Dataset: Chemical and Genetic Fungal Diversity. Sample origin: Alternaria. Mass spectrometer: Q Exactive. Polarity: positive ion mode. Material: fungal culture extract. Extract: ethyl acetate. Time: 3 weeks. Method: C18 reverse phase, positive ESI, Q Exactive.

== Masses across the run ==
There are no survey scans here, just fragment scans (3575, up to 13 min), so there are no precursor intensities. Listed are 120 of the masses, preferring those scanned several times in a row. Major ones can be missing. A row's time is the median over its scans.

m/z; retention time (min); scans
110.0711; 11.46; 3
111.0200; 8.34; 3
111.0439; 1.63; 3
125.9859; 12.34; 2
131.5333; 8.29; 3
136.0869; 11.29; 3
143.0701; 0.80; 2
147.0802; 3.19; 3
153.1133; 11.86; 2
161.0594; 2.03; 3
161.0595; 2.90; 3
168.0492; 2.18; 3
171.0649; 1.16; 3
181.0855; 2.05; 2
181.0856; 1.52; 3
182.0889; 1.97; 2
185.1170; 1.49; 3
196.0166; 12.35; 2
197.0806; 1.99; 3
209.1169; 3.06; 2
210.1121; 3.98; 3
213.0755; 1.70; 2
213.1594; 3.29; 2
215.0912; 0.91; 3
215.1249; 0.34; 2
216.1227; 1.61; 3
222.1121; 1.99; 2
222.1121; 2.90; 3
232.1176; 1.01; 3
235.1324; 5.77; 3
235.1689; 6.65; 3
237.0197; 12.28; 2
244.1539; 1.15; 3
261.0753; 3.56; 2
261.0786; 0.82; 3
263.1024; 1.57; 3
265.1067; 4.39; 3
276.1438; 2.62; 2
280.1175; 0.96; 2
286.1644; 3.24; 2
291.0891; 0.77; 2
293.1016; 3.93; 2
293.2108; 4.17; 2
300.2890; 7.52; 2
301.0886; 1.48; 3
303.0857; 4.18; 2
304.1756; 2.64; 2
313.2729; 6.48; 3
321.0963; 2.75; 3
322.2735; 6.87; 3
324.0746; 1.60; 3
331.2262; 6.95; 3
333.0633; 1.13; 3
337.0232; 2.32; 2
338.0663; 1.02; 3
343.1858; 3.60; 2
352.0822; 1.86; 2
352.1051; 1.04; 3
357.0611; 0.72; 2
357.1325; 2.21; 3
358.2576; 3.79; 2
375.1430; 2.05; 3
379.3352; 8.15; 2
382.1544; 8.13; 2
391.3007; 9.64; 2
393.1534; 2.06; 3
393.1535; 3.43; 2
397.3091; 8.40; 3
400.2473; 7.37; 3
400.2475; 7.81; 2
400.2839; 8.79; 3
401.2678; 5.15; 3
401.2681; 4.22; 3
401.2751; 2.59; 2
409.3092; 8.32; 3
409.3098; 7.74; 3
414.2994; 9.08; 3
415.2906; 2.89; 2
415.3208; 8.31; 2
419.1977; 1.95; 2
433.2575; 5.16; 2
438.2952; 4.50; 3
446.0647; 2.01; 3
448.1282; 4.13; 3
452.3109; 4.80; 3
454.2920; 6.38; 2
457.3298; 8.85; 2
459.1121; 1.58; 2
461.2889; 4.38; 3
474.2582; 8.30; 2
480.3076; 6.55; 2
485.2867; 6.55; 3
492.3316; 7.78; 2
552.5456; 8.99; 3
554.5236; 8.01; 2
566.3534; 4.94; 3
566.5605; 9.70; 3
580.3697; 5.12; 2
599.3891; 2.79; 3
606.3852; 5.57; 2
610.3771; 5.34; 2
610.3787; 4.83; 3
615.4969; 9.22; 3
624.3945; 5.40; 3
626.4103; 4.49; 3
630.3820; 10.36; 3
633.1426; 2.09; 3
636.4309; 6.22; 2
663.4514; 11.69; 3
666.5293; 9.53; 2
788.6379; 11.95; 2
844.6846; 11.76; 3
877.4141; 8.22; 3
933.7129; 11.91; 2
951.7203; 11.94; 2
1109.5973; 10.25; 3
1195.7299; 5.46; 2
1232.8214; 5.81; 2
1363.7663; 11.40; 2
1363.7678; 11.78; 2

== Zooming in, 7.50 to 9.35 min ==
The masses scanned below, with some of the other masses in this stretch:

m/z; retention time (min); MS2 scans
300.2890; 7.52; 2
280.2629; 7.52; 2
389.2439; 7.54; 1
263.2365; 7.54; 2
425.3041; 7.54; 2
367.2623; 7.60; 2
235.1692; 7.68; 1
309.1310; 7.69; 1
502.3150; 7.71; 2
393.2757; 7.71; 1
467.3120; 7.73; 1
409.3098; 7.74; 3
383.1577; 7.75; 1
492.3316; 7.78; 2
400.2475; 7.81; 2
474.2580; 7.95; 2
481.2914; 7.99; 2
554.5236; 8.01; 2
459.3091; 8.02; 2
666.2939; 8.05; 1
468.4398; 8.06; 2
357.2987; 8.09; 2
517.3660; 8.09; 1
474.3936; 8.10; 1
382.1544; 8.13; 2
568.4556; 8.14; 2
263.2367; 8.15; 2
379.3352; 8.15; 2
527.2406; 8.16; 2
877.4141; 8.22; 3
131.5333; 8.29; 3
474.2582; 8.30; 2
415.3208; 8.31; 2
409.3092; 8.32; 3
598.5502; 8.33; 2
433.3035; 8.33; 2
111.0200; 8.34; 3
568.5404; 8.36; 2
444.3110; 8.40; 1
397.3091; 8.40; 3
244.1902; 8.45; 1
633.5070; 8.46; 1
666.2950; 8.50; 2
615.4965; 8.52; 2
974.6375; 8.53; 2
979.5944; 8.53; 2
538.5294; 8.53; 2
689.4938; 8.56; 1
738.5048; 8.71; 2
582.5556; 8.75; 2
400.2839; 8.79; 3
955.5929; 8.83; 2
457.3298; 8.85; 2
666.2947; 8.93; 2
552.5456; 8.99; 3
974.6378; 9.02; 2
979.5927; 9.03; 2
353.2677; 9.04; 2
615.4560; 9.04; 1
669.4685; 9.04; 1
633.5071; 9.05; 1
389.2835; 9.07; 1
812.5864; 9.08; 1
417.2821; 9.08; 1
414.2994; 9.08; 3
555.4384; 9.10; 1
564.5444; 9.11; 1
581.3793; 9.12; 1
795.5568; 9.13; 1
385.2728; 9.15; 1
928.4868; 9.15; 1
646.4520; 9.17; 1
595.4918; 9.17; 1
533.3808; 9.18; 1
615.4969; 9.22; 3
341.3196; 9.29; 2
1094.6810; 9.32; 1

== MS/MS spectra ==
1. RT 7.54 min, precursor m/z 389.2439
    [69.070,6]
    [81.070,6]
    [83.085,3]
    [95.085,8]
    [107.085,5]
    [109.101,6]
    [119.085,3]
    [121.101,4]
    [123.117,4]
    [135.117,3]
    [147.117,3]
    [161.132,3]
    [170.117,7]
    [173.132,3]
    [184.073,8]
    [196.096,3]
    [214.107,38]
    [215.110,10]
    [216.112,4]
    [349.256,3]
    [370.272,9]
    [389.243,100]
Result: The ion is C25H34NaO2+. Another ion of the same compound would help confirm this.

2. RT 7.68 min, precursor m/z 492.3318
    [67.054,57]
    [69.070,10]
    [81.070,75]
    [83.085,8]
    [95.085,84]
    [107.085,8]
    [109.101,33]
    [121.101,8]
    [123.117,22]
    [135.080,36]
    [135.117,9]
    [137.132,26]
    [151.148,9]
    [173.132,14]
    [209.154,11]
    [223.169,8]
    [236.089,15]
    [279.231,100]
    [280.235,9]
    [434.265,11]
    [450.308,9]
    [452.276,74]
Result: Likely formula C28H42O6 ([M+NH4]+, ion C28H46NO6+). Estimated probability 0.76.
Peaks:
  434.265: C25H38O6+•
  279.231: C18H31O2+
  223.169: C14H23O2+
  209.154: C13H21O2+
  173.132: C13H17+
  151.148: C11H19+
  137.132: C10H17+
  135.117: C10H15+
  135.080: C9H11O+
  123.117: C9H15+
  121.101: C9H13+
  109.101: C8H13+
  107.085: C8H11+
  95.085: C7H11+
  83.085: C6H11+
  81.070: C6H9+
  69.070: C5H9+
  67.054: C5H7+

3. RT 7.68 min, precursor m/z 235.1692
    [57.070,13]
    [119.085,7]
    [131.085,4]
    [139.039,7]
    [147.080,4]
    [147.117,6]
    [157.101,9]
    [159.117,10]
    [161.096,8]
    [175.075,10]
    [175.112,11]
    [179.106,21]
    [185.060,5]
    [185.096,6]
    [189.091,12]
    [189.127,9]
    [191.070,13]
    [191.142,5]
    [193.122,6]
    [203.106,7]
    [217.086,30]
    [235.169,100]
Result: Likely formula C15H22O2 ([M+H]+, ion C15H23O2+). Estimated probability 0.92.
Peaks:
  235.169: C15H23O2+ (precursor)
  193.122: C12H17O2+ (loss of C3H6)
  191.142: C13H19O+ (loss of C2H4O)
  189.127: C13H17O+ (loss of C2H6O)
  179.106: C11H15O2+ (loss of C4H8)
  175.112: C12H15O+ (loss of C3H8O)
  161.096: C11H13O+ (loss of C4H10O)
  159.117: C12H15+ (loss of C3H8O2)
  157.101: C12H13+
  147.117: C11H15+ (loss of C4H8O2)
  147.080: C10H11O+ (loss of C5H12O)
  131.085: C10H11+
  119.085: C9H11+
  57.070: C4H9+
Possible structures for C15H22O2 [M+H]+ (probability):
  3,5-Ditert-butyl-4-hydroxybenzaldehyde, CC(C)(C)c1cc(C=O)cc(C(C)(C)C)c1O 37%
  3,5-Di-tert-butylsalicylaldehyde, CC(C)(C)c1cc(C=O)c(O)c(C(C)(C)C)c1 19%
  3,5-Di-tert-butylbenzoic acid, CC(C)(C)c1cc(C(=O)O)cc(C(C)(C)C)c1 4%
  something else 40%

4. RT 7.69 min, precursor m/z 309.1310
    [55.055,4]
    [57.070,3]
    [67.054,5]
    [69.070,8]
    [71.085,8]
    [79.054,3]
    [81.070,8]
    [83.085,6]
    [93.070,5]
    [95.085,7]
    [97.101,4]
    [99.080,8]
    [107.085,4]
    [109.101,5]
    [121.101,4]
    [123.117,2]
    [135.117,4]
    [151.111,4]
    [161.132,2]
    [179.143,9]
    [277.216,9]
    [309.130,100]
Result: Likely formula C14H22O6 ([M+Na]+, ion C14H22NaO6+). Estimated probability 0.71.
Peaks:
  309.130: C14H22NaO6+ (precursor)
  179.143: C12H19O+
  161.132: C12H17+
  151.111: C10H15O+
  135.117: C10H15+
  123.117: C9H15+
  121.101: C9H13+
  109.101: C8H13+
  107.085: C8H11+
  99.080: C6H11O+
  97.101: C7H13+
  95.085: C7H11+
  93.070: C7H9+
  83.085: C6H11+
  81.070: C6H9+
  79.054: C6H7+
  71.085: C5H11+
  69.070: C5H9+
  67.054: C5H7+
  57.070: C4H9+
  55.055: C4H7+

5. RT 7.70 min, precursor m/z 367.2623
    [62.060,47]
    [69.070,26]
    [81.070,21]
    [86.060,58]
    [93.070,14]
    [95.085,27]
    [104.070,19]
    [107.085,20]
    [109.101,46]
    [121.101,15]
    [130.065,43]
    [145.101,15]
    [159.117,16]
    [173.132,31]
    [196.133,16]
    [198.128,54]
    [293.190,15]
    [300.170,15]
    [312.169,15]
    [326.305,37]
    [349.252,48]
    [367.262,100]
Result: Ion formula probably C25H35O2+. Another ion of the same compound would help confirm this. Estimated probability 0.84.
Peaks:
  367.262: C25H35O2+ (precursor)
  349.252: C25H33O+ (loss of H2O)
  293.190: C21H25O+ (loss of C4H10O)
  173.132: C13H17+
  159.117: C12H15+
  145.101: C11H13+
  121.101: C9H13+
  109.101: C8H13+
  107.085: C8H11+
  95.085: C7H11+
  93.070: C7H9+
  81.070: C6H9+
  69.070: C5H9+

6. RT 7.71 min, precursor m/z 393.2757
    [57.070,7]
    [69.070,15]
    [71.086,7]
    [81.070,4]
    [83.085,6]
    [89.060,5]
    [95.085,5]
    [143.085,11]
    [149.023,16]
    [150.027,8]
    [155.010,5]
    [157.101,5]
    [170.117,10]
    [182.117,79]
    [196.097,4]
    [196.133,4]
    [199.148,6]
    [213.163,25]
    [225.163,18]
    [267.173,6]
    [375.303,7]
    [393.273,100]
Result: Small ions: 170.117 C9H16NO2+, 157.101 C12H13+, 143.085 C11H11+, 95.085 C7H11+, 89.060 C4H9O2+, 83.085 C6H11+, 81.070 C6H9+, 71.086 C5H11+, 69.070 C5H9+, 57.070 C4H9+.

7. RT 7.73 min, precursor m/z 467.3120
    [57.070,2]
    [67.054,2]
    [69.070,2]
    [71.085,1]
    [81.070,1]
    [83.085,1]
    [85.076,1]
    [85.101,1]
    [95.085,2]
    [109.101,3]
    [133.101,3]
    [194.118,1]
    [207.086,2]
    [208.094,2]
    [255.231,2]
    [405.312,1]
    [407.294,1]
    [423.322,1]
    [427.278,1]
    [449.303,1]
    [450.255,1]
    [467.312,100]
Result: Likely formula C28H44O4 ([M+Na]+, ion C28H44NaO4+). Estimated probability 0.80.
Peaks:
  467.312: C28H44NaO4+ (precursor)
  449.303: C28H42NaO3+ (loss of H2O)
  423.322: C27H44NaO2+ (loss of CO2)
  407.294: C28H39O2+
  405.312: C27H42NaO+ (loss of CH2O3)
  255.231: C16H31O2+
  133.101: C10H13+
  109.101: C8H13+
  95.085: C7H11+
  85.101: C6H13+
  83.085: C6H11+
  81.070: C6H9+
  71.085: C5H11+
  69.070: C5H9+
  67.054: C5H7+
  57.070: C4H9+

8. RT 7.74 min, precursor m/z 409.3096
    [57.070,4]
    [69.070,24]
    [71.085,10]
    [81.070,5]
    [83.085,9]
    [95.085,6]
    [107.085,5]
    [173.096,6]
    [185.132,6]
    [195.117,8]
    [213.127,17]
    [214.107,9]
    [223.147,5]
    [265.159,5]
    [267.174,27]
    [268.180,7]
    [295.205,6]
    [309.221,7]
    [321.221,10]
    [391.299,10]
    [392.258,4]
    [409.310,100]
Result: The ion is C28H41O2+. This scan alone may not settle the call. Estimated probability 0.96.
Peaks:
  409.310: C28H41O2+ (precursor)
  391.299: C28H39O+ (loss of H2O)
  321.221: C23H29O+ (loss of C5H12O)
  309.221: C22H29O+
  295.205: C21H27O+
  267.174: C19H23O+
  265.159: C19H21O+
  223.147: C17H19+
  213.127: C15H17O+
  195.117: C15H15+
  185.132: C14H17+
  173.096: C12H13O+
  107.085: C8H11+
  95.085: C7H11+
  83.085: C6H11+
  81.070: C6H9+
  71.085: C5H11+
  69.070: C5H9+
  57.070: C4H9+

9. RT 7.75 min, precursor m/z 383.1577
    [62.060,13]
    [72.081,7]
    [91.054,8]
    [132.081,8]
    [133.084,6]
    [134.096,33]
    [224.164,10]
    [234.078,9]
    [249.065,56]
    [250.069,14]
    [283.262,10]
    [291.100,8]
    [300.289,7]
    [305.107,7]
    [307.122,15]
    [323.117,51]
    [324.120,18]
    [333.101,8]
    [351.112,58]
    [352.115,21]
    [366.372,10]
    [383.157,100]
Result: Small ions: 134.096 C9H12N+, 132.081 C9H10N+, 91.054 C7H7+, 72.081 C4H10N+, 62.060 C2H8NO+.

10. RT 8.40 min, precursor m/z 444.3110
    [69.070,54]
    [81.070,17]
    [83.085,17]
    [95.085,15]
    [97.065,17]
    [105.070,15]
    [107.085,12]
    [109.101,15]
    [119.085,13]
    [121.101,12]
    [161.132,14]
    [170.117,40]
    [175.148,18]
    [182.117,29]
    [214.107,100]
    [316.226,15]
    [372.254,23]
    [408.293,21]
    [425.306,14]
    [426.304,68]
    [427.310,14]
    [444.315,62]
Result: Small ions: 170.117 C9H16NO2+, 161.132 C12H17+, 121.101 C9H13+, 119.085 C9H11+, 109.101 C8H13+, 107.085 C8H11+, 105.070 C8H9+, 97.065 C6H9O+, 95.085 C7H11+, 83.085 C6H11+, 81.070 C6H9+, 69.070 C5H9+.

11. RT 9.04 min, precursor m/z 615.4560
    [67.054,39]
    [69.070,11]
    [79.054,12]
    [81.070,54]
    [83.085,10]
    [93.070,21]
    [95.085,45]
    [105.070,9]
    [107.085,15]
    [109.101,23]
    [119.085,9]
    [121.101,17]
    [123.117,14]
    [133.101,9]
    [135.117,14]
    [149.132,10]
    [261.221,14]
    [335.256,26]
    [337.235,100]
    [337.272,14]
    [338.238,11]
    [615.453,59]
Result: Small ions: 149.132 C11H17+, 135.117 C10H15+, 133.101 C10H13+, 123.117 C9H15+, 121.101 C9H13+, 119.085 C9H11+, 109.101 C8H13+, 107.085 C8H11+, 105.070 C8H9+, 95.085 C7H11+, 93.070 C7H9+, 83.085 C6H11+, 81.070 C6H9+, 79.054 C6H7+, 69.070 C5H9+, 67.054 C5H7+.

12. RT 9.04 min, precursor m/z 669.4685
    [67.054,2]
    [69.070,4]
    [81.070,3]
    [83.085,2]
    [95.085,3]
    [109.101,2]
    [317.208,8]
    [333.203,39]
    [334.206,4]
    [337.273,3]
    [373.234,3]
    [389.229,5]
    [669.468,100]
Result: Ion formula probably C39H66NaO7+.
Peaks:
  669.468: C39H66NaO7+ (precursor)
  389.229: C21H34NaO5+
  373.234: C21H34NaO4+
  337.273: C21H37O3+
  333.203: C18H30NaO4+
  317.208: C18H30NaO3+
  109.101: C8H13+
  95.085: C7H11+
  83.085: C6H11+
  81.070: C6H9+
  69.070: C5H9+
  67.054: C5H7+

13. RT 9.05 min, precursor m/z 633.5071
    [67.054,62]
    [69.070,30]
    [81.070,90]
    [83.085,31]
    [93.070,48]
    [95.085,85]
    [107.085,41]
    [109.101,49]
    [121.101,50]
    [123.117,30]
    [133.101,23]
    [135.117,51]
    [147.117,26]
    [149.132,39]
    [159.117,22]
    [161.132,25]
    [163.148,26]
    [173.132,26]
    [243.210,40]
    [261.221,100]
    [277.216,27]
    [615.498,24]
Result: Ion formula probably C39H69O6+.
Peaks:
  615.498: C39H67O5+ (loss of H2O)
  277.216: C18H29O2+
  261.221: C18H29O+
  243.210: C18H27+
  173.132: C13H17+
  163.148: C12H19+
  161.132: C12H17+
  159.117: C12H15+
  149.132: C11H17+
  147.117: C11H15+
  135.117: C10H15+
  133.101: C10H13+
  123.117: C9H15+
  121.101: C9H13+
  109.101: C8H13+
  107.085: C8H11+
  95.085: C7H11+
  93.070: C7H9+
  83.085: C6H11+
  81.070: C6H9+
  69.070: C5H9+
  67.054: C5H7+

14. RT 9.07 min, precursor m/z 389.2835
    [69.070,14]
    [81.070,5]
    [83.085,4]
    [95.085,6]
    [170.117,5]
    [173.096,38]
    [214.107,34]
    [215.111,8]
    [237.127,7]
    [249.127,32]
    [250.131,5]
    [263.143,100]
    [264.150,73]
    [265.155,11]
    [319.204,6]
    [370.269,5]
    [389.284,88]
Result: Ion formula probably C28H37O+. Another ion of the same compound would help confirm this. Estimated probability 0.54.
Peaks:
  389.284: C28H37O+ (precursor)
  319.204: C23H27O+ (loss of C5H10)
  264.150: C19H20O+•
  263.143: C19H19O+
  249.127: C18H17O+
  237.127: C17H17O+
  173.096: C12H13O+
  95.085: C7H11+
  83.085: C6H11+
  81.070: C6H9+
  69.070: C5H9+

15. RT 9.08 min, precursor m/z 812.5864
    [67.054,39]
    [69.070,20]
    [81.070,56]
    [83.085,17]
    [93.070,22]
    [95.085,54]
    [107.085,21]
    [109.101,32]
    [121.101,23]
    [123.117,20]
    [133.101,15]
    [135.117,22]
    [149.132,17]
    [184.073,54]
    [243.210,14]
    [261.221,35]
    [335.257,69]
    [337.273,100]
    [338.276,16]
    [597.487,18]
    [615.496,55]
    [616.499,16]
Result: Small ions: 149.132 C11H17+, 135.117 C10H15+, 133.101 C10H13+, 123.117 C9H15+, 121.101 C9H13+, 109.101 C8H13+, 107.085 C8H11+, 95.085 C7H11+, 93.070 C7H9+, 83.085 C6H11+, 81.070 C6H9+, 69.070 C5H9+, 67.054 C5H7+.

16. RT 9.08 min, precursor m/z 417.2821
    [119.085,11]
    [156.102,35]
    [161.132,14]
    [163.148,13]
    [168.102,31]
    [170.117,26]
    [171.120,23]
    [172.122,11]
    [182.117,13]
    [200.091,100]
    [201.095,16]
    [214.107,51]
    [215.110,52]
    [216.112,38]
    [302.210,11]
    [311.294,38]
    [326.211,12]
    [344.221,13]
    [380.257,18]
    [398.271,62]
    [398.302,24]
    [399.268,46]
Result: Likely formula C25H37NO4 ([M+H]+, ion C25H38NO4+). The selected precursor is its M+1 isotope peak. Estimated probability 0.91.

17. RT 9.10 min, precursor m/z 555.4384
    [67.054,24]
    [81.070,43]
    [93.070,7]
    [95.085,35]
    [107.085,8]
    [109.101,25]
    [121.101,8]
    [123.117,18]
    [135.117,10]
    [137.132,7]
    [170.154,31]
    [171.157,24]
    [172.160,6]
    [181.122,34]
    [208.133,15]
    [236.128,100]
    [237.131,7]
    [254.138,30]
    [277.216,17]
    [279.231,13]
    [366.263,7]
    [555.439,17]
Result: Ion formula probably C34H60NaO4+. Another ion of the same compound would help confirm this. Estimated probability 0.51.
Peaks:
  555.439: C34H60NaO4+ (precursor)
  279.231: C18H31O2+
  277.216: C18H29O2+
  181.122: C11H17O2+
  137.132: C10H17+
  135.117: C10H15+
  123.117: C9H15+
  121.101: C9H13+
  109.101: C8H13+
  107.085: C8H11+
  95.085: C7H11+
  93.070: C7H9+
  81.070: C6H9+
  67.054: C5H7+

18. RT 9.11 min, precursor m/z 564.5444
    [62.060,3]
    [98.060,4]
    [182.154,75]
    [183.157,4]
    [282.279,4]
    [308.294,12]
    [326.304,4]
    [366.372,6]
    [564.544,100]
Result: Ion formula probably C35H70N3O2+. Another ion of the same compound would help confirm this. Estimated probability 0.56.
Peaks:
  564.544: C35H70N3O2+ (precursor)
  366.372: C24H48NO+
  326.304: C20H40NO2+
  308.294: C20H38NO+
  282.279: C18H36NO+
  182.154: C11H20NO+
  98.060: C5H8NO+
  62.060: C2H8NO+

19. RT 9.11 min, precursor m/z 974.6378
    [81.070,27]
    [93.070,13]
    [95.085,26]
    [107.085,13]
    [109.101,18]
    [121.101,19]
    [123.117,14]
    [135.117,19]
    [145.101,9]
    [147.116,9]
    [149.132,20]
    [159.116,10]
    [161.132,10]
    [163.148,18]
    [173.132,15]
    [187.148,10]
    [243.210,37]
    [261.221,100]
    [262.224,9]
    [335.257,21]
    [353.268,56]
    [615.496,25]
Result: Small ions: 173.132 C13H17+, 163.148 C12H19+, 161.132 C12H17+, 159.116 C12H15+, 149.132 C11H17+, 147.116 C11H15+, 145.101 C11H13+, 135.117 C10H15+, 123.117 C9H15+, 121.101 C9H13+, 109.101 C8H13+, 107.085 C8H11+, 95.085 C7H11+, 93.070 C7H9+, 81.070 C6H9+.

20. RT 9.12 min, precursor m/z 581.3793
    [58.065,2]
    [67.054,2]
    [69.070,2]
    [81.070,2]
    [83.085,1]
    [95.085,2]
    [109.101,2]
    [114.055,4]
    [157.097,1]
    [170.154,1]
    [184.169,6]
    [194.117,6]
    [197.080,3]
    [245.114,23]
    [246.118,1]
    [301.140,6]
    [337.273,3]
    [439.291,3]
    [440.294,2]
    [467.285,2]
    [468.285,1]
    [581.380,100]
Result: Likely formula C34H54O6 ([M+Na]+, ion C34H54NaO6+). This scan alone may not settle the call. Estimated probability 0.86.
Peaks:
  581.380: C34H54NaO6+ (precursor)
  337.273: C21H37O3+
  301.140: C16H22NaO4+
  245.114: C13H18NaO3+
  197.080: C10H13O4+
  109.101: C8H13+
  95.085: C7H11+
  83.085: C6H11+
  81.070: C6H9+
  69.070: C5H9+
  67.054: C5H7+

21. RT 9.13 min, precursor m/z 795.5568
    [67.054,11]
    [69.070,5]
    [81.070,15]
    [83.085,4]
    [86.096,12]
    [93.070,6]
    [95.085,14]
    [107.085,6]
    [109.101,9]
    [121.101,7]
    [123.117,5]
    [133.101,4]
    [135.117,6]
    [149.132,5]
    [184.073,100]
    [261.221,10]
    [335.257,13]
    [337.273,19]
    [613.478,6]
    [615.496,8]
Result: Small ions: 135.117 C10H15+, 123.117 C9H15+, 121.101 C9H13+, 109.101 C8H13+, 107.085 C8H11+, 95.085 C7H11+, 93.070 C7H9+, 86.096 C5H12N+, 81.070 C6H9+, 67.054 C5H7+.

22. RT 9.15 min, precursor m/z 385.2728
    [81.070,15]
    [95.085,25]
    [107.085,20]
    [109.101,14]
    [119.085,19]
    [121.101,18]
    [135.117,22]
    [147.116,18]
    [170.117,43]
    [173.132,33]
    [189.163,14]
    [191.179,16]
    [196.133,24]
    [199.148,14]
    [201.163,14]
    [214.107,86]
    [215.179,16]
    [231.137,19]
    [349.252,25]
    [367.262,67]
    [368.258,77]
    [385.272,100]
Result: The ion is C25H37O3+. Estimated probability 0.93.
Peaks:
  385.272: C25H37O3+ (precursor)
  367.262: C25H35O2+ (loss of H2O)
  349.252: C25H33O+ (loss of 2 H2O)
  231.137: C15H19O2+
  215.179: C16H23+
  201.163: C15H21+
  199.148: C15H19+
  191.179: C14H23+
  189.163: C14H21+
  173.132: C13H17+
  147.116: C11H15+
  135.117: C10H15+
  121.101: C9H13+
  119.085: C9H11+
  109.101: C8H13+
  107.085: C8H11+
  95.085: C7H11+
  81.070: C6H9+

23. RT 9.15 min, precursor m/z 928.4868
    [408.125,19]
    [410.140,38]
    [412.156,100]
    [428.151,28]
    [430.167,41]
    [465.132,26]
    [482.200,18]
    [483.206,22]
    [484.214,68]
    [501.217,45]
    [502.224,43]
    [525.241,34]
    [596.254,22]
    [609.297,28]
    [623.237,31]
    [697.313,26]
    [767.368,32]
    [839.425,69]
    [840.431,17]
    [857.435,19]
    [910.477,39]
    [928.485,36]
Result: Losses from the precursor: H2O to 910.477.

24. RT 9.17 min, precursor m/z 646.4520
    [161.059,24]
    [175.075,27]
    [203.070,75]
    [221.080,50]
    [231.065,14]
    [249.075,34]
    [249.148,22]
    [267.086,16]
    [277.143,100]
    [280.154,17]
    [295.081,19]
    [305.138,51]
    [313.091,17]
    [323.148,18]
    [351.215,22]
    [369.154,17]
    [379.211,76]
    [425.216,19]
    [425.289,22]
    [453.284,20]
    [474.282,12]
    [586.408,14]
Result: Unknown.

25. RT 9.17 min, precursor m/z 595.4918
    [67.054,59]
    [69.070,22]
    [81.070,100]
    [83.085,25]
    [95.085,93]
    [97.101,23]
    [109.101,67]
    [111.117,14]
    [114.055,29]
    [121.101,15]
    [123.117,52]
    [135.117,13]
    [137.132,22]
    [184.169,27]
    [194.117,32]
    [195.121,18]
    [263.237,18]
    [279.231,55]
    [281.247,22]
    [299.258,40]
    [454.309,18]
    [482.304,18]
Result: Likely formula C36H66O6 ([M+H]+, ion C36H67O6+). Estimated probability 0.79.
Peaks:
  299.258: C18H35O3+
  281.247: C18H33O2+
  279.231: C18H31O2+
  263.237: C18H31O+
  137.132: C10H17+
  135.117: C10H15+
  123.117: C9H15+
  121.101: C9H13+
  111.117: C8H15+
  109.101: C8H13+
  97.101: C7H13+
  95.085: C7H11+
  83.085: C6H11+
  81.070: C6H9+
  69.070: C5H9+
  67.054: C5H7+

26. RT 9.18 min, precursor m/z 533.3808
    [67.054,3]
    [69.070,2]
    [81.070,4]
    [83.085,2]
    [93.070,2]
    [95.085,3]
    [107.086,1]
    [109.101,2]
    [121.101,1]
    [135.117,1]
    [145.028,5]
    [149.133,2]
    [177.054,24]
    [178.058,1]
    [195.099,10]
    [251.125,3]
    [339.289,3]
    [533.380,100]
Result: Ion formula probably C32H53O6+. This scan alone may not settle the call. Estimated probability 0.69.
Peaks:
  533.380: C32H53O6+ (precursor)
  339.289: C21H39O3+
  177.054: C10H9O3+
  149.133: C11H17+
  145.028: C9H5O2+
  135.117: C10H15+
  121.101: C9H13+
  109.101: C8H13+
  107.086: C8H11+
  95.085: C7H11+
  93.070: C7H9+
  83.085: C6H11+
  81.070: C6H9+
  69.070: C5H9+
  67.054: C5H7+

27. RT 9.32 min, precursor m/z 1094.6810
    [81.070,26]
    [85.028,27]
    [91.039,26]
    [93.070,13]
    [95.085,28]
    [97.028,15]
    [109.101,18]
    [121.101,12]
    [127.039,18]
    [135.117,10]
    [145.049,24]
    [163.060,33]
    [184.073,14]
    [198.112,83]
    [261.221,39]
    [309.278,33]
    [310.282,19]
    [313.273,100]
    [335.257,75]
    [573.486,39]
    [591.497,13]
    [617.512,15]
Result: Small ions: 163.060 C6H11O5+, 145.049 C6H9O4+, 135.117 C10H15+, 127.039 C6H7O3+, 121.101 C9H13+, 109.101 C8H13+, 97.028 C5H5O2+, 95.085 C7H11+, 93.070 C7H9+, 91.039 C3H7O3+, 85.028 C4H5O2+, 81.070 C6H9+. Often a marker: 163.060 (hexose oxonium); isomers are possible.

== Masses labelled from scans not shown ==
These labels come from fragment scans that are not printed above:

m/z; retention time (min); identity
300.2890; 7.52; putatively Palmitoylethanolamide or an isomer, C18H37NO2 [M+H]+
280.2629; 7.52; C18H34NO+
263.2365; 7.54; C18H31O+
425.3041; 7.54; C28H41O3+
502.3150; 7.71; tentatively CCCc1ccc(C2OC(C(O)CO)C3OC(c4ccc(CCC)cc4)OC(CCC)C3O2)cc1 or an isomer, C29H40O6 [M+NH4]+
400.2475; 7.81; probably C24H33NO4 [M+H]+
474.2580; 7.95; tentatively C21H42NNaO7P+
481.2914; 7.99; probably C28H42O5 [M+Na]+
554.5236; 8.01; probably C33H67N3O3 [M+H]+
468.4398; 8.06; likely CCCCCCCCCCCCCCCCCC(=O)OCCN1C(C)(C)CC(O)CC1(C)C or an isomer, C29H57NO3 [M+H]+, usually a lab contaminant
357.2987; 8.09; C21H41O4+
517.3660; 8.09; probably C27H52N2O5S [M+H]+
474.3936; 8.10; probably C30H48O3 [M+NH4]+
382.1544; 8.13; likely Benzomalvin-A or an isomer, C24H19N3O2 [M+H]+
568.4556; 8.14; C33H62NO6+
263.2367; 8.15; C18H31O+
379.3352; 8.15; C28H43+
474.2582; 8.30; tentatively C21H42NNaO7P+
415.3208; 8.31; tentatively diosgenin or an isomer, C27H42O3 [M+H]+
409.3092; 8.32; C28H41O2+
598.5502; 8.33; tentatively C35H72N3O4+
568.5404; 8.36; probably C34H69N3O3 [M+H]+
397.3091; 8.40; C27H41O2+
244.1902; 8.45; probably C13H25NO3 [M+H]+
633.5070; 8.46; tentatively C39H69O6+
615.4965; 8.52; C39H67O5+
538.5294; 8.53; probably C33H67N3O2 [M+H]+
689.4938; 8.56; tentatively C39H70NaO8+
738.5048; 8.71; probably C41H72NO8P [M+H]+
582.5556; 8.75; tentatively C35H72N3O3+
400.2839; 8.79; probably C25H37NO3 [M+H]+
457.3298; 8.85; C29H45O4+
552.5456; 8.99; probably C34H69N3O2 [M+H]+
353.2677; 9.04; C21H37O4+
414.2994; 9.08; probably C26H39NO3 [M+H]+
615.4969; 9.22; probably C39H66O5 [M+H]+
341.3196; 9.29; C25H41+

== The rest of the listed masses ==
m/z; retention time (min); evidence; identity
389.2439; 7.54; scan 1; probably C25H34NaO2+
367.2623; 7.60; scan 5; tentatively C25H35O2+
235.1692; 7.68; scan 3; probably C15H22O2 [M+H]+
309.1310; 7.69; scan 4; probably C14H22O6 [M+Na]+
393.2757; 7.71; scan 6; unknown
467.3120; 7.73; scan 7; probably C28H44O4 [M+Na]+
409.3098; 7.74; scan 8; probably C28H41O2+
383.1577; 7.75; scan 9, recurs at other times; unknown (perhaps background, or a peak's tail)
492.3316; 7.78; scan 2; probably C28H42O6 [M+NH4]+
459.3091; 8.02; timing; probably [M+H]+ of the molecule that gives 481.2914 (C28H42O5)
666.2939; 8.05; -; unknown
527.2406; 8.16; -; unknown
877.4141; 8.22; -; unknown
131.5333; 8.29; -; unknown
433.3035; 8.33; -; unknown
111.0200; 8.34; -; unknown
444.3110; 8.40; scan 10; unknown
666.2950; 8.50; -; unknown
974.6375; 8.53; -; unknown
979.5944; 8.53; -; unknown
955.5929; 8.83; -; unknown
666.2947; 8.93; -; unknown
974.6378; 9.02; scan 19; unknown
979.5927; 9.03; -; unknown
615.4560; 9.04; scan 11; unknown
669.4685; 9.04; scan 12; tentatively C39H66NaO7+
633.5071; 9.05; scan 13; tentatively C39H69O6+
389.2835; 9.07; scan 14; tentatively C28H37O+
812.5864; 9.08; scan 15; unknown
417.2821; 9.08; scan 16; perhaps an isotope peak of C25H38NO4+
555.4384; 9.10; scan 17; tentatively C34H60NaO4+
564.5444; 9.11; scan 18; tentatively C35H70N3O2+
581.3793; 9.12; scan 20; probably C34H54O6 [M+Na]+
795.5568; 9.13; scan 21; unknown
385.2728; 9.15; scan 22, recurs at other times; C25H37O3+ (perhaps background, or a peak's tail)
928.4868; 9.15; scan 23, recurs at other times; unknown (perhaps background, or a peak's tail)
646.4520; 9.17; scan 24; unknown
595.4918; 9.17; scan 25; probably C36H66O6 [M+H]+
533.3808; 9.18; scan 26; tentatively C32H53O6+
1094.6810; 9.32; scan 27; unknown

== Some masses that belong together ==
- At 7.99 min, 2 masses probably come from one molecule, C28H42O5: 481.2914 [M+Na]+ and 459.3091 [M+H]+.